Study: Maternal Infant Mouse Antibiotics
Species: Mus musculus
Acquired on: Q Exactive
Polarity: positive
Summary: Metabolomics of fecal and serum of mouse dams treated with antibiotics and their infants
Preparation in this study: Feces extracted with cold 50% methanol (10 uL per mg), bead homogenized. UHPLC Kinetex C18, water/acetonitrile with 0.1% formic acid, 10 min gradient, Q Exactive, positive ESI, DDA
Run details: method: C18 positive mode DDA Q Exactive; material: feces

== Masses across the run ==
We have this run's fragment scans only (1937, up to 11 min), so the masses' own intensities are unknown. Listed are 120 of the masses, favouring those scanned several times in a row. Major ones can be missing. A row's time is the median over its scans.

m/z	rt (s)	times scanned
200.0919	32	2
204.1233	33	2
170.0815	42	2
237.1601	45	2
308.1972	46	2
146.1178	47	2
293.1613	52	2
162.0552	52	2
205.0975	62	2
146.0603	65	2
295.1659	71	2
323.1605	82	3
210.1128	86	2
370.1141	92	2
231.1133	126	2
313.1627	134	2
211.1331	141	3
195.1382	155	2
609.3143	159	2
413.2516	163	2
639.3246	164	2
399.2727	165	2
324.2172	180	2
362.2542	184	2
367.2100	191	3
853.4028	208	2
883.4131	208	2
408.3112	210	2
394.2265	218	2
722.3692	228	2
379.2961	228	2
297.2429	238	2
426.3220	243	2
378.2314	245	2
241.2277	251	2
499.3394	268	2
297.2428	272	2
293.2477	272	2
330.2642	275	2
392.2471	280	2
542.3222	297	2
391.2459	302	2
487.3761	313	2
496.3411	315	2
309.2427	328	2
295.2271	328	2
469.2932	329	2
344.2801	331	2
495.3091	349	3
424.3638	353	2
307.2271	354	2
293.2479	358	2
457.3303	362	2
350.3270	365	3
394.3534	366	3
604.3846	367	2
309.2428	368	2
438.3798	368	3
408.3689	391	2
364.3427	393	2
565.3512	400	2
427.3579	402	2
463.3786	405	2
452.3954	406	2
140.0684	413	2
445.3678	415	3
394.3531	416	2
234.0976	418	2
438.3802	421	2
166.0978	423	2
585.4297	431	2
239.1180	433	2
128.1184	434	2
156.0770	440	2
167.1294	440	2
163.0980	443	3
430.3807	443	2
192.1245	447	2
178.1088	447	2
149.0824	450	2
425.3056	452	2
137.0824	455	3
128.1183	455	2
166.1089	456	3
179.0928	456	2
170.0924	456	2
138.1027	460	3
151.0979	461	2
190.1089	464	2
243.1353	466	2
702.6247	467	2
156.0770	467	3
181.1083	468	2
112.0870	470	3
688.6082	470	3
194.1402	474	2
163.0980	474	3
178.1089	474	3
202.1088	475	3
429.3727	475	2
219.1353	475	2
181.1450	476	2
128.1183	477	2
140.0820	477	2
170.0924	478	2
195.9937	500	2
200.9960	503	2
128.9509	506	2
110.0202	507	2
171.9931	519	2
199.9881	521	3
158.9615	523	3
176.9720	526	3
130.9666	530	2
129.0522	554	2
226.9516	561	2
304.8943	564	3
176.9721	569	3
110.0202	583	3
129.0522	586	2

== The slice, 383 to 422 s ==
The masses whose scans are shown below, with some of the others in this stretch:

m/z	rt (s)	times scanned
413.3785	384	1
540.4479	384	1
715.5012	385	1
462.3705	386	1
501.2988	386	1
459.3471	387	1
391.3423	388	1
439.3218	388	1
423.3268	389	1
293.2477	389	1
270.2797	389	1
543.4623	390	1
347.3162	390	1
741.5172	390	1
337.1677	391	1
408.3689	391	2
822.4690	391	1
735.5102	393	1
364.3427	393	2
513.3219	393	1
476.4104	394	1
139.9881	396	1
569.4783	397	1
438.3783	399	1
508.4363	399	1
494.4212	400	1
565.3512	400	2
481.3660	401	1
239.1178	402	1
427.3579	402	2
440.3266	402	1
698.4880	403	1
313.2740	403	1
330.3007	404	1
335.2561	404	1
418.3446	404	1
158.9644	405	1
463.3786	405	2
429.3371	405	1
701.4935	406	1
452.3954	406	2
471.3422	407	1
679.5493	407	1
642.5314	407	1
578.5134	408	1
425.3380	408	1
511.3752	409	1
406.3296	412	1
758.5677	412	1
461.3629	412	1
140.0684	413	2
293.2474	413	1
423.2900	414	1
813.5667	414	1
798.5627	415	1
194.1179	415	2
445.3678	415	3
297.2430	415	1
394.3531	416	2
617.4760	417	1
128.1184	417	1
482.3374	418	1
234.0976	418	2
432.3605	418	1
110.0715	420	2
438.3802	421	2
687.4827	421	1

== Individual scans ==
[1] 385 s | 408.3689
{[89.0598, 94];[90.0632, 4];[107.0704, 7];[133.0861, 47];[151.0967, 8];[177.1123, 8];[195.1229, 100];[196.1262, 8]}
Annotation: [M+NH4]+ of C22H46O5; a weak lead is 2-[2-[2-(2-tetradecoxyethoxy)ethoxy]ethoxy]ethanol, CCCCCCCCCCCCCCOCCOCCOCCOCCO or something close to it. Confidence 0.64. Class: Organooxygen compounds.
Fragment ions: m/z 107.0704 C4H11O3+ | m/z 151.0967 C6H15O4+ | m/z 195.1229 C8H19O5+

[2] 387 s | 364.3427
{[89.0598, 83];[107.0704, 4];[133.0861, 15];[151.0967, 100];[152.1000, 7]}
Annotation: [M+NH4]+ of C20H42O4; a weak lead is 2-[2-(2-tetradecoxyethoxy)ethoxy]ethanol, CCCCCCCCCCCCCCOCCOCCOCCO or something close to it. Confidence 0.59. Class: Organooxygen compounds.
Fragment ions: m/z 107.0704 C4H11O3+ | m/z 151.0967 C6H15O4+

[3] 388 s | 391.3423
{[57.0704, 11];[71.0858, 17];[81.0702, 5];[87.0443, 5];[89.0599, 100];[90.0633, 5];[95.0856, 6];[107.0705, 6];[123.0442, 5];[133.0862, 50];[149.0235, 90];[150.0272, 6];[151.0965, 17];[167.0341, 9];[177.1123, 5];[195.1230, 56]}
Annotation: Elutes with scan 1, and the two masses fit one molecule, C22H46O5, as [M+NH4]+ there and [M+H]+ here. [M+H]+ of C22H46O5; a weak lead is 2-[2-[2-(2-tetradecoxyethoxy)ethoxy]ethoxy]ethanol, CCCCCCCCCCCCCCOCCOCCOCCOCCO or something close to it. Confidence 0.64. Class: Organooxygen compounds.
Fragment ions: m/z 57.0704 C4H9+ | m/z 71.0858 C5H11+ | m/z 81.0702 C6H9+ | m/z 87.0443 C4H7O2+ | m/z 95.0856 C7H11+ | m/z 107.0705 C4H11O3+ | m/z 151.0965 C6H15O4+ | m/z 195.1230 C8H19O5+

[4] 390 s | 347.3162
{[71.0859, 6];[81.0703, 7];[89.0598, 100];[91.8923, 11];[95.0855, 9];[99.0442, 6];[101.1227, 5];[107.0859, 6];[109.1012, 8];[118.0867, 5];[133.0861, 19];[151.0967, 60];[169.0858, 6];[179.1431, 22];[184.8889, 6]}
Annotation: Comes out with scan 2, and the two masses fit one molecule, C20H42O4, as [M+NH4]+ there and [M+H]+ here. Likely 2-[2-(2-tetradecoxyethoxy)ethoxy]ethanol, CCCCCCCCCCCCCCOCCOCCOCCO or a close isomer (C20H42O4, [M+H]+). Confidence 0.71. Class: Organooxygen compounds.
Fragment ions: m/z 71.0859 C5H11+ | m/z 81.0703 C6H9+ | m/z 95.0855 C7H11+ | m/z 99.0442 C5H7O2+ | m/z 107.0859 C8H11+ | m/z 109.1012 C8H13+ | m/z 151.0967 C6H15O4+ | m/z 179.1431 C12H19O+

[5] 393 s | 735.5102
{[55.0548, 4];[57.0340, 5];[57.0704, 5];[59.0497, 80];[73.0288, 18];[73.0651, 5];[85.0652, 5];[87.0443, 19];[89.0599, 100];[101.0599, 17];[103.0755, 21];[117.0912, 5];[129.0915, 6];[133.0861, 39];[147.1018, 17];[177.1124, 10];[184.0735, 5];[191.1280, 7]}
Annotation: Fragments with one fitting formula: 147.1018 C7H15O3+, 133.0861 C6H13O3+, 129.0915 C7H13O2+, 117.0912 C6H13O2+, 103.0755 C5H11O2+, 101.0599 C5H9O2+, 89.0599 C4H9O2+, 87.0443 C4H7O2+, 73.0288 C3H5O2+, 59.0497 C3H7O+, 57.0340 C3H5O+. Formula: undetermined. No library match.

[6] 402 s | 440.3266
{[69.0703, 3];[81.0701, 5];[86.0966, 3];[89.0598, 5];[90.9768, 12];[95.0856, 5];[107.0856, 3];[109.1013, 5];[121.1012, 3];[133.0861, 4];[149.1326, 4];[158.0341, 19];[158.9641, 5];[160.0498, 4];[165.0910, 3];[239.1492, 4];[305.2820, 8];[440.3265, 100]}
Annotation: Fragments with one fitting formula: 149.1326 C11H17+, 133.0861 C6H13O3+, 121.1012 C9H13+, 109.1013 C8H13+, 107.0856 C8H11+, 95.0856 C7H11+, 89.0598 C4H9O2+, 86.0966 C5H12N+, 81.0701 C6H9+, 69.0703 C5H9+. Formula: undetermined. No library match.

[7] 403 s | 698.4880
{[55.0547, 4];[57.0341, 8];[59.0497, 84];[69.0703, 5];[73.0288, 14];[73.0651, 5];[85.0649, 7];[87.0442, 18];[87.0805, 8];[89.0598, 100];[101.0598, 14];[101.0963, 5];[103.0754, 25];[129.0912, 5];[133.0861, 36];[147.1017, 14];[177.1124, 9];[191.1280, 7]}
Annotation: Fragments with one fitting formula: 147.1017 C7H15O3+, 133.0861 C6H13O3+, 103.0754 C5H11O2+, 101.0963 C6H13O+, 101.0598 C5H9O2+, 89.0598 C4H9O2+, 87.0805 C5H11O+, 87.0442 C4H7O2+, 85.0649 C5H9O+, 73.0651 C4H9O+, 73.0288 C3H5O2+, 59.0497 C3H7O+, 57.0341 C3H5O+. Formula: undetermined. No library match.

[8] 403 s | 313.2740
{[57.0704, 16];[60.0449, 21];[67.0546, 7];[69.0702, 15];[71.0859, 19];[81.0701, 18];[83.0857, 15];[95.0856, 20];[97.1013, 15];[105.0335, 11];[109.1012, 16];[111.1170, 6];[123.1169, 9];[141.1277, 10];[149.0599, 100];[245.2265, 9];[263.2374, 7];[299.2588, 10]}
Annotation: Ion formula C19H37O3+; adduct and structure open. Confidence 1.00. Class: Fatty Acyls.
Fragment ions: m/z 57.0704 C4H9+ | m/z 67.0546 C5H7+ | m/z 69.0702 C5H9+ | m/z 71.0859 C5H11+ | m/z 81.0701 C6H9+ | m/z 83.0857 C6H11+ | m/z 95.0856 C7H11+ | m/z 97.1013 C7H13+ | m/z 109.1012 C8H13+ | m/z 111.1170 C8H15+ | m/z 123.1169 C9H15+ | m/z 141.1277 C9H17O+ | m/z 245.2265 C18H29+ | m/z 263.2374 C18H31O+ | m/z 299.2588 C18H35O3+ (loss of CH2)

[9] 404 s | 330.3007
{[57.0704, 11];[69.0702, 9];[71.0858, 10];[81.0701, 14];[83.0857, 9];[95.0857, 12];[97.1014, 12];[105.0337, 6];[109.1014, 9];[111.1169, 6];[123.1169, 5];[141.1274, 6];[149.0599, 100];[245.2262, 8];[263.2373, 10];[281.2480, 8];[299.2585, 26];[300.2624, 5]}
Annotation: Ion formula C19H40NO3+; adduct and structure open.

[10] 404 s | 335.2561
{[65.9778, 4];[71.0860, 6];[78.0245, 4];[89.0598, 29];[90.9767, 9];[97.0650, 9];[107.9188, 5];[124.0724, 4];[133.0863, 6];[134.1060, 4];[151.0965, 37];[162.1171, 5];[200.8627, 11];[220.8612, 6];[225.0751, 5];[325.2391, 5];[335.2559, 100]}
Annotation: Ion formula C19H36NaO3+; adduct and structure open. This ion alone may not settle the call.

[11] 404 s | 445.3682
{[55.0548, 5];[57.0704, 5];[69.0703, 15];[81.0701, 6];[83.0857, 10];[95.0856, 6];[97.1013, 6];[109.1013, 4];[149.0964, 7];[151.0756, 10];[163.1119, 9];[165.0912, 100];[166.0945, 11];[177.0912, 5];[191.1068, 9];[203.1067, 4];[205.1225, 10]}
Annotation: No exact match. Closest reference: alpha-Tocopherol, Cc1c(C)c2c(c(C)c1O)CCC(C)(CCCC(C)CCCC(C)CCCC(C)C)O2 ([M+H]+ 431.3884), shifted by +13.9793 (+O -H2). So [M+H]+ of C29H48O3. The link is tentative.
Fragment ions: m/z 55.0548 C4H7+ | m/z 57.0704 C4H9+ | m/z 69.0703 C5H9+ | m/z 81.0701 C6H9+ | m/z 83.0857 C6H11+ | m/z 95.0856 C7H11+ | m/z 97.1013 C7H13+ | m/z 109.1013 C8H13+ | m/z 149.0964 C10H13O+ | m/z 151.0756 C9H11O2+ | m/z 163.1119 C11H15O+ | m/z 165.0912 C10H13O2+ | m/z 177.0912 C11H13O2+ | m/z 191.1068 C12H15O2+ | m/z 205.1225 C13H17O2+

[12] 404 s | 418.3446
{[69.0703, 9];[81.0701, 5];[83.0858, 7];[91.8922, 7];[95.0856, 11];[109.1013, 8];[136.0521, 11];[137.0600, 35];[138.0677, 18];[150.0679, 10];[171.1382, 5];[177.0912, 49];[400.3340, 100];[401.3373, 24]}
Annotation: Precursor loses H2O to 400.3340. Fragments with one fitting formula: 137.0600 C8H9O2+, 109.1013 C8H13+, 95.0856 C7H11+, 83.0858 C6H11+, 69.0703 C5H9+. Candidate ion formulas, none certain: C23H49NO3P+ 0.21. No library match.

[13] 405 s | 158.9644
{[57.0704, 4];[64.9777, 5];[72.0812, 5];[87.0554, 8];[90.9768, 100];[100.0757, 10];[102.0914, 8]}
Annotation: Reads as salt cluster ion. Confidence 0.80.

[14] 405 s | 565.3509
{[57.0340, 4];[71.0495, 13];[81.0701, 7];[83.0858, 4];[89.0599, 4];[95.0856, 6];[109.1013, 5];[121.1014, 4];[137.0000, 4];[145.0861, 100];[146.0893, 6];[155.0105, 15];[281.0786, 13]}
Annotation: Best ion formula, uncertain: C28H54O9P+.
Fragment ions: m/z 57.0340 C3H5O+ | m/z 71.0495 C4H7O+ | m/z 81.0701 C6H9+ | m/z 83.0858 C6H11+ | m/z 89.0599 C4H9O2+ | m/z 95.0856 C7H11+ | m/z 109.1013 C8H13+ | m/z 121.1014 C9H13+ | m/z 137.0000 C3H6O4P+ | m/z 145.0861 C7H13O3+ | m/z 155.0105 C3H8O5P+ | m/z 281.0786 C10H18O7P+

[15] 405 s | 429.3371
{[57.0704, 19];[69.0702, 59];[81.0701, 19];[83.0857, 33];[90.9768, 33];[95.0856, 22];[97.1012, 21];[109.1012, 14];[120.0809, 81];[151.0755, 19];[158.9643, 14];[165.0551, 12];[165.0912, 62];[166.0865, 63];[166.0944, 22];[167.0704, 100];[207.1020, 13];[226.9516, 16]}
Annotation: Fragments with one fitting formula: 167.0704 C9H11O3+, 166.0865 C9H12NO2+, 165.0912 C10H13O2+, 120.0809 C8H10N+, 109.1012 C8H13+, 97.1012 C7H13+, 95.0856 C7H11+, 83.0857 C6H11+, 81.0701 C6H9+, 69.0702 C5H9+, 57.0704 C4H9+. Formula: undetermined. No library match.

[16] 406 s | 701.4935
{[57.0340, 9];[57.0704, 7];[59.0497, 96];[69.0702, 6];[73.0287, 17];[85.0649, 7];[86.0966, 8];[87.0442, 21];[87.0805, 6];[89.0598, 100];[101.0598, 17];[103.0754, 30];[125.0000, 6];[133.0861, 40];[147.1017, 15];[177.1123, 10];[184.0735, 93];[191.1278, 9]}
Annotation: Best ion formula, uncertain: C36H72NNaO8P+. The selected precursor is its M+1 isotope peak. Confidence 0.62.

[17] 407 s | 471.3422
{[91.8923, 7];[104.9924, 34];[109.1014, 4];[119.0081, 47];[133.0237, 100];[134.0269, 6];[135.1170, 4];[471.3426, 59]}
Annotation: Candidate ion formulas, none certain: C27H52O2PS+ 0.13. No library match.

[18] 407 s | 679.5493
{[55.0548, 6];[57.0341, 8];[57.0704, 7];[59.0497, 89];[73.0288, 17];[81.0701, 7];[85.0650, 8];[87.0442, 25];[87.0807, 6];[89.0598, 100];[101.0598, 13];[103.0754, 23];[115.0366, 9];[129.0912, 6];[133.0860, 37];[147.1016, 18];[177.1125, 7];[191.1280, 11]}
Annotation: Best ion formula, uncertain: C39H76NaO7+. This ion alone may not settle the call. Confidence 0.77.
Fragment ions: m/z 55.0548 C4H7+ | m/z 57.0341 C3H5O+ | m/z 57.0704 C4H9+ | m/z 59.0497 C3H7O+ | m/z 73.0288 C3H5O2+ | m/z 81.0701 C6H9+ | m/z 85.0650 C5H9O+ | m/z 87.0442 C4H7O2+ | m/z 87.0807 C5H11O+ | m/z 101.0598 C5H9O2+ | m/z 103.0754 C5H11O2+ | m/z 115.0366 C3H8NaO3+ | m/z 129.0912 C7H13O2+ | m/z 147.1016 C7H15O3+ | m/z 191.1280 C9H19O4+

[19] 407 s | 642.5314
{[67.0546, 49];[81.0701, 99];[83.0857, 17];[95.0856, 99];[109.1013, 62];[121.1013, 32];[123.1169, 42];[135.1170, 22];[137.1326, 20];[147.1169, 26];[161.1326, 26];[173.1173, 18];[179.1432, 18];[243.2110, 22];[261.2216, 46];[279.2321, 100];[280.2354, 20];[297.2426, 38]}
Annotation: Best ion formula, uncertain: C37H72NO7+. Confidence 0.52.
Fragment ions: m/z 67.0546 C5H7+ | m/z 81.0701 C6H9+ | m/z 83.0857 C6H11+ | m/z 95.0856 C7H11+ | m/z 109.1013 C8H13+ | m/z 121.1013 C9H13+ | m/z 123.1169 C9H15+ | m/z 135.1170 C10H15+ | m/z 137.1326 C10H17+ | m/z 147.1169 C11H15+ | m/z 161.1326 C12H17+ | m/z 173.1173 C9H17O3+ | m/z 179.1432 C12H19O+ | m/z 243.2110 C18H27+ | m/z 261.2216 C18H29O+ | m/z 279.2321 C18H31O2+ | m/z 297.2426 C18H33O3+

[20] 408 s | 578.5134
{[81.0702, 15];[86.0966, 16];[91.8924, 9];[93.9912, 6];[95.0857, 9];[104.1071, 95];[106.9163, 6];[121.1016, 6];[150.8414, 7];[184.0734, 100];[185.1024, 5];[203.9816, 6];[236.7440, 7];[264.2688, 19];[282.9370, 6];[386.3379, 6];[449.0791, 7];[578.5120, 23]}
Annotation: Fragments with one fitting formula: 121.1016 C9H13+, 104.1071 C5H14NO+, 95.0857 C7H11+, 86.0966 C5H12N+, 81.0702 C6H9+. Formula: undetermined. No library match.

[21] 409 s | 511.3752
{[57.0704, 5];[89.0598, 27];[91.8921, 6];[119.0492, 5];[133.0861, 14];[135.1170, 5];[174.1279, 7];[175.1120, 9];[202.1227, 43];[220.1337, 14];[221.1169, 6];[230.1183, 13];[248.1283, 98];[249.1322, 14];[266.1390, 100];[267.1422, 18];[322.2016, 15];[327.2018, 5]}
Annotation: Best ion formula, uncertain: C28H51N2O6+. This ion alone may not settle the call. Confidence 0.59.
Fragment ions: m/z 57.0704 C4H9+ | m/z 119.0492 C8H7O+ | m/z 135.1170 C10H15+ | m/z 174.1279 C12H16N+ | m/z 175.1120 C12H15O+ | m/z 202.1227 C13H16NO+ | m/z 220.1337 C13H18NO2+ | m/z 221.1169 C13H17O3+ | m/z 230.1183 C14H16NO2+ | m/z 248.1283 C14H18NO3+ | m/z 266.1390 C14H20NO4+ | m/z 322.2016 C18H28NO4+

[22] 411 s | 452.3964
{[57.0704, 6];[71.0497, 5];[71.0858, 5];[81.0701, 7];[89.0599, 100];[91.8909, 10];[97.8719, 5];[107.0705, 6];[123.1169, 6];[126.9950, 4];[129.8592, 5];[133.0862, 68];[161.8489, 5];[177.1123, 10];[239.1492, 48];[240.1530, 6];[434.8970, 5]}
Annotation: Likely CCCCCCCCCCCCCCOCCOCCOCCOCCOCCO or a close isomer (C24H50O6, [M+NH4]+). Confidence 0.73. Class: Organooxygen compounds.
Fragment ions: m/z 57.0704 C4H9+ | m/z 71.0497 C4H7O+ | m/z 71.0858 C5H11+ | m/z 81.0701 C6H9+ | m/z 107.0705 C4H11O3+ | m/z 123.1169 C9H15+ | m/z 239.1492 C10H23O6+

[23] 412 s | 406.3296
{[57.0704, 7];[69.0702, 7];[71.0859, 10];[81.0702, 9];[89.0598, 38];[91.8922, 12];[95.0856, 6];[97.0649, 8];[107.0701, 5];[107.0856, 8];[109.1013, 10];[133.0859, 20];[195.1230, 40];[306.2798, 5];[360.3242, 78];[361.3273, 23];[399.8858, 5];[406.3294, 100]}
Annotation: Best ion formula, uncertain: C23H45NNaO3+. Confidence 0.59.
Fragment ions: m/z 57.0704 C4H9+ | m/z 69.0702 C5H9+ | m/z 71.0859 C5H11+ | m/z 81.0702 C6H9+ | m/z 95.0856 C7H11+ | m/z 97.0649 C6H9O+ | m/z 107.0701 C4H11O3+ | m/z 107.0856 C8H11+ | m/z 109.1013 C8H13+ | m/z 306.2798 C20H36NO+ | m/z 360.3242 C22H43NNaO+ (loss of CH2O2) | m/z 406.3294 C23H45NNaO3+ (precursor)

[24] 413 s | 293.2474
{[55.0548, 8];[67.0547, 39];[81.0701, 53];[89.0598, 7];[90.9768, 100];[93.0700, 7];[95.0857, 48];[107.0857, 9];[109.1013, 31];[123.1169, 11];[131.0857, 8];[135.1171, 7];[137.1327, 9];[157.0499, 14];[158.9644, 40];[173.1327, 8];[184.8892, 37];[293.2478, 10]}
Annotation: Ion formula C19H33O2+; adduct and structure open.

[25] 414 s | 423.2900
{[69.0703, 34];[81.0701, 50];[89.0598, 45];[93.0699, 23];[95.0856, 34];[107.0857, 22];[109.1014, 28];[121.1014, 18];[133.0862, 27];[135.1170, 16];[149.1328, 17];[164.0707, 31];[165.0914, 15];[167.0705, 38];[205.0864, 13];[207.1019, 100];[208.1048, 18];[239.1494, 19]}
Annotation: Best ion formula, uncertain: C28H39O3+. Confidence 0.54.
Fragment ions: m/z 69.0703 C5H9+ | m/z 81.0701 C6H9+ | m/z 93.0699 C7H9+ | m/z 95.0856 C7H11+ | m/z 107.0857 C8H11+ | m/z 109.1014 C8H13+ | m/z 121.1014 C9H13+ | m/z 135.1170 C10H15+ | m/z 149.1328 C11H17+ | m/z 165.0914 C10H13O2+ | m/z 167.0705 C9H11O3+ | m/z 205.0864 C12H13O3+ | m/z 207.1019 C12H15O3+

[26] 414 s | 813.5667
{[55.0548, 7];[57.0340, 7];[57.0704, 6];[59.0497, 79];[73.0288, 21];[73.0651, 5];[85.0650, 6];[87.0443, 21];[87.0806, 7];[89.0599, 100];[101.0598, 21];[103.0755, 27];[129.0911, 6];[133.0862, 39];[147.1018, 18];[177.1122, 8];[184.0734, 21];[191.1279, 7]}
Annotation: Fragments with one fitting formula: 147.1018 C7H15O3+, 133.0862 C6H13O3+, 129.0911 C7H13O2+, 103.0755 C5H11O2+, 101.0598 C5H9O2+, 89.0599 C4H9O2+, 87.0806 C5H11O+, 87.0443 C4H7O2+, 85.0650 C5H9O+, 73.0651 C4H9O+, 73.0288 C3H5O2+, 59.0497 C3H7O+, 57.0704 C4H9+, 57.0340 C3H5O+, 55.0548 C4H7+. Formula: undetermined. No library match.

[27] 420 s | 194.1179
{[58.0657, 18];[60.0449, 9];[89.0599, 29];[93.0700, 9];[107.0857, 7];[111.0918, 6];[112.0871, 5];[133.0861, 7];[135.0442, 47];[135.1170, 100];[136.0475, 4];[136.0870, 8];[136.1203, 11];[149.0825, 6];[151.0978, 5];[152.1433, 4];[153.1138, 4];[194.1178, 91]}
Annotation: Best ion formula, uncertain: C11H16NO2+. This scan alone may not settle the call. Confidence 0.78.
Ranked candidates: (3-carboxyphenyl)methyl-trimethylazanium, C[N+](C)(C)Cc1cccc(C(=O)O)c1 as [M]+: 0.24 | (4-carboxyphenyl)methyl-trimethylazanium, C[N+](C)(C)Cc1ccc(C(=O)O)cc1 as [M]+: 0.13 | 1,3-Benzodioxolylbutanamine, CCC(N)Cc1ccc2c(c1)OCO2 as [M+H]+: 0.05 | none of these: 0.58
Fragment ions: m/z 58.0657 C3H8N+ | m/z 60.0449 C2H6NO+ | m/z 93.0700 C7H9+ | m/z 107.0857 C8H11+ (loss of C3H5NO2) | m/z 135.0442 C8H7O2+ (loss of C3H9N) | m/z 135.1170 C10H15+ (loss of CHNO2) | m/z 194.1178 C11H16NO2+ (precursor)

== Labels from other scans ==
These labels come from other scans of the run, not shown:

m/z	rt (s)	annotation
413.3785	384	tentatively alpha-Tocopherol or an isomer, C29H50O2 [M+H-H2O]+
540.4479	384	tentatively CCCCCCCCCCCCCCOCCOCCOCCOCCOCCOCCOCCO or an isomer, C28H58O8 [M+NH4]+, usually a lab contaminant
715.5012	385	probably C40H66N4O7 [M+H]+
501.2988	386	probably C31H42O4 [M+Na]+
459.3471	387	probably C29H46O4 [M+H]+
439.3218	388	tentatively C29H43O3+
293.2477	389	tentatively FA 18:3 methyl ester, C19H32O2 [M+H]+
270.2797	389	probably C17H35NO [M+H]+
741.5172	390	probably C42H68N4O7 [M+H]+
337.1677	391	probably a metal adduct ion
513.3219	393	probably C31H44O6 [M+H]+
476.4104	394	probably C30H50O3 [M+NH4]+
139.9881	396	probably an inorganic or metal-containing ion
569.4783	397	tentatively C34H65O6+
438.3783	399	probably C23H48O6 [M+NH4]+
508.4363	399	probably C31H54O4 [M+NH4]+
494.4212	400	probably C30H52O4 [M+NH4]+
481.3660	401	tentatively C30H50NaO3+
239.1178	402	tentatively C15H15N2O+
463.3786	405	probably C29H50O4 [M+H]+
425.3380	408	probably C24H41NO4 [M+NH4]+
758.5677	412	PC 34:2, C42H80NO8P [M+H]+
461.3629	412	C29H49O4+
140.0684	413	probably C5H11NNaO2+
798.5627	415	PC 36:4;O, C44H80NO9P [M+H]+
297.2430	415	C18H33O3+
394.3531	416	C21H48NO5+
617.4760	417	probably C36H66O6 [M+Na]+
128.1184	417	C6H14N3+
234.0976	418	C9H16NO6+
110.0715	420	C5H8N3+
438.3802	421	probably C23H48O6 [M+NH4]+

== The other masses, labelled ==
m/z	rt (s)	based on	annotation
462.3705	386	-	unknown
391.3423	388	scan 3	tentatively 2-[2-[2-(2-tetradecoxyethoxy)ethoxy]ethoxy]ethanol or an isomer, C22H46O5 [M+H]+, usually a lab contaminant
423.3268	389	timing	probably [M+H-2H2O]+ of the molecule that gives 459.3471 (C29H46O4)
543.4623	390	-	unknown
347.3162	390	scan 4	likely 2-[2-(2-tetradecoxyethoxy)ethoxy]ethanol or an isomer, C20H42O4 [M+H]+, usually a lab contaminant
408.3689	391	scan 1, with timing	probably [M+NH4]+ of the molecule that gives 391.3423 (C22H46O5), usually a lab contaminant
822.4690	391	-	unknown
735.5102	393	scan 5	unknown
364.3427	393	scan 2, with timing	probably [M+NH4]+ of the molecule that gives 347.3162 (likely 2-[2-(2-tetradecoxyethoxy)ethoxy]ethanol or an isomer), usually a lab contaminant
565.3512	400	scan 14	tentatively C28H54O9P+
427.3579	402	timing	probably [M+H-2H2O]+ of the molecule that gives 463.3786 (C29H50O4)
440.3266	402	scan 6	unknown
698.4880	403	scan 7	unknown
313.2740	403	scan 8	C19H37O3+
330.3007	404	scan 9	probably C19H40NO3+
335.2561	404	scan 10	probably C19H36NaO3+
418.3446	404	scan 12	unknown
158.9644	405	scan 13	probably a salt cluster ion
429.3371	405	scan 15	unknown
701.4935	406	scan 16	perhaps an isotope peak of C36H72NNaO8P+
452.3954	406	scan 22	likely CCCCCCCCCCCCCCOCCOCCOCCOCCOCCO or an isomer, C24H50O6 [M+NH4]+, usually a lab contaminant
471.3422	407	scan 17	unknown
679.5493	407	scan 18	tentatively C39H76NaO7+
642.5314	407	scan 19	tentatively C37H72NO7+
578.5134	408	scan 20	unknown
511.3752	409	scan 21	tentatively C28H51N2O6+
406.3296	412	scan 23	tentatively C23H45NNaO3+
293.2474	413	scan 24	probably C19H33O2+
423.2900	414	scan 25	tentatively C28H39O3+
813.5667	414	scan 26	unknown
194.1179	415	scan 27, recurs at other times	tentatively C11H16NO2+ (perhaps background, or a peak's tail)
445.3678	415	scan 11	probably C29H48O3 [M+H]+
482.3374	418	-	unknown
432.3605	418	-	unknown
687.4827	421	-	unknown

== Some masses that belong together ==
- At 387 s, 2 masses probably come from one molecule, C29H46O4: 459.3471 [M+H]+ and 423.3268 [M+H-2H2O]+.
- At 388 s, 2 masses probably come from one molecule, tentatively 2-[2-[2-(2-tetradecoxyethoxy)ethoxy]ethoxy]ethanol or an isomer (C22H46O5), usually a lab contaminant: 391.3423 [M+H]+ and 408.3689 [M+NH4]+.
- At 390 s, 2 masses probably come from one molecule, likely 2-[2-(2-tetradecoxyethoxy)ethoxy]ethanol or an isomer (C20H42O4), usually a lab contaminant: 347.3162 [M+H]+ and 364.3427 [M+NH4]+.
- At 405 s, 2 masses probably come from one molecule, C29H50O4: 463.3786 [M+H]+ and 427.3579 [M+H-2H2O]+.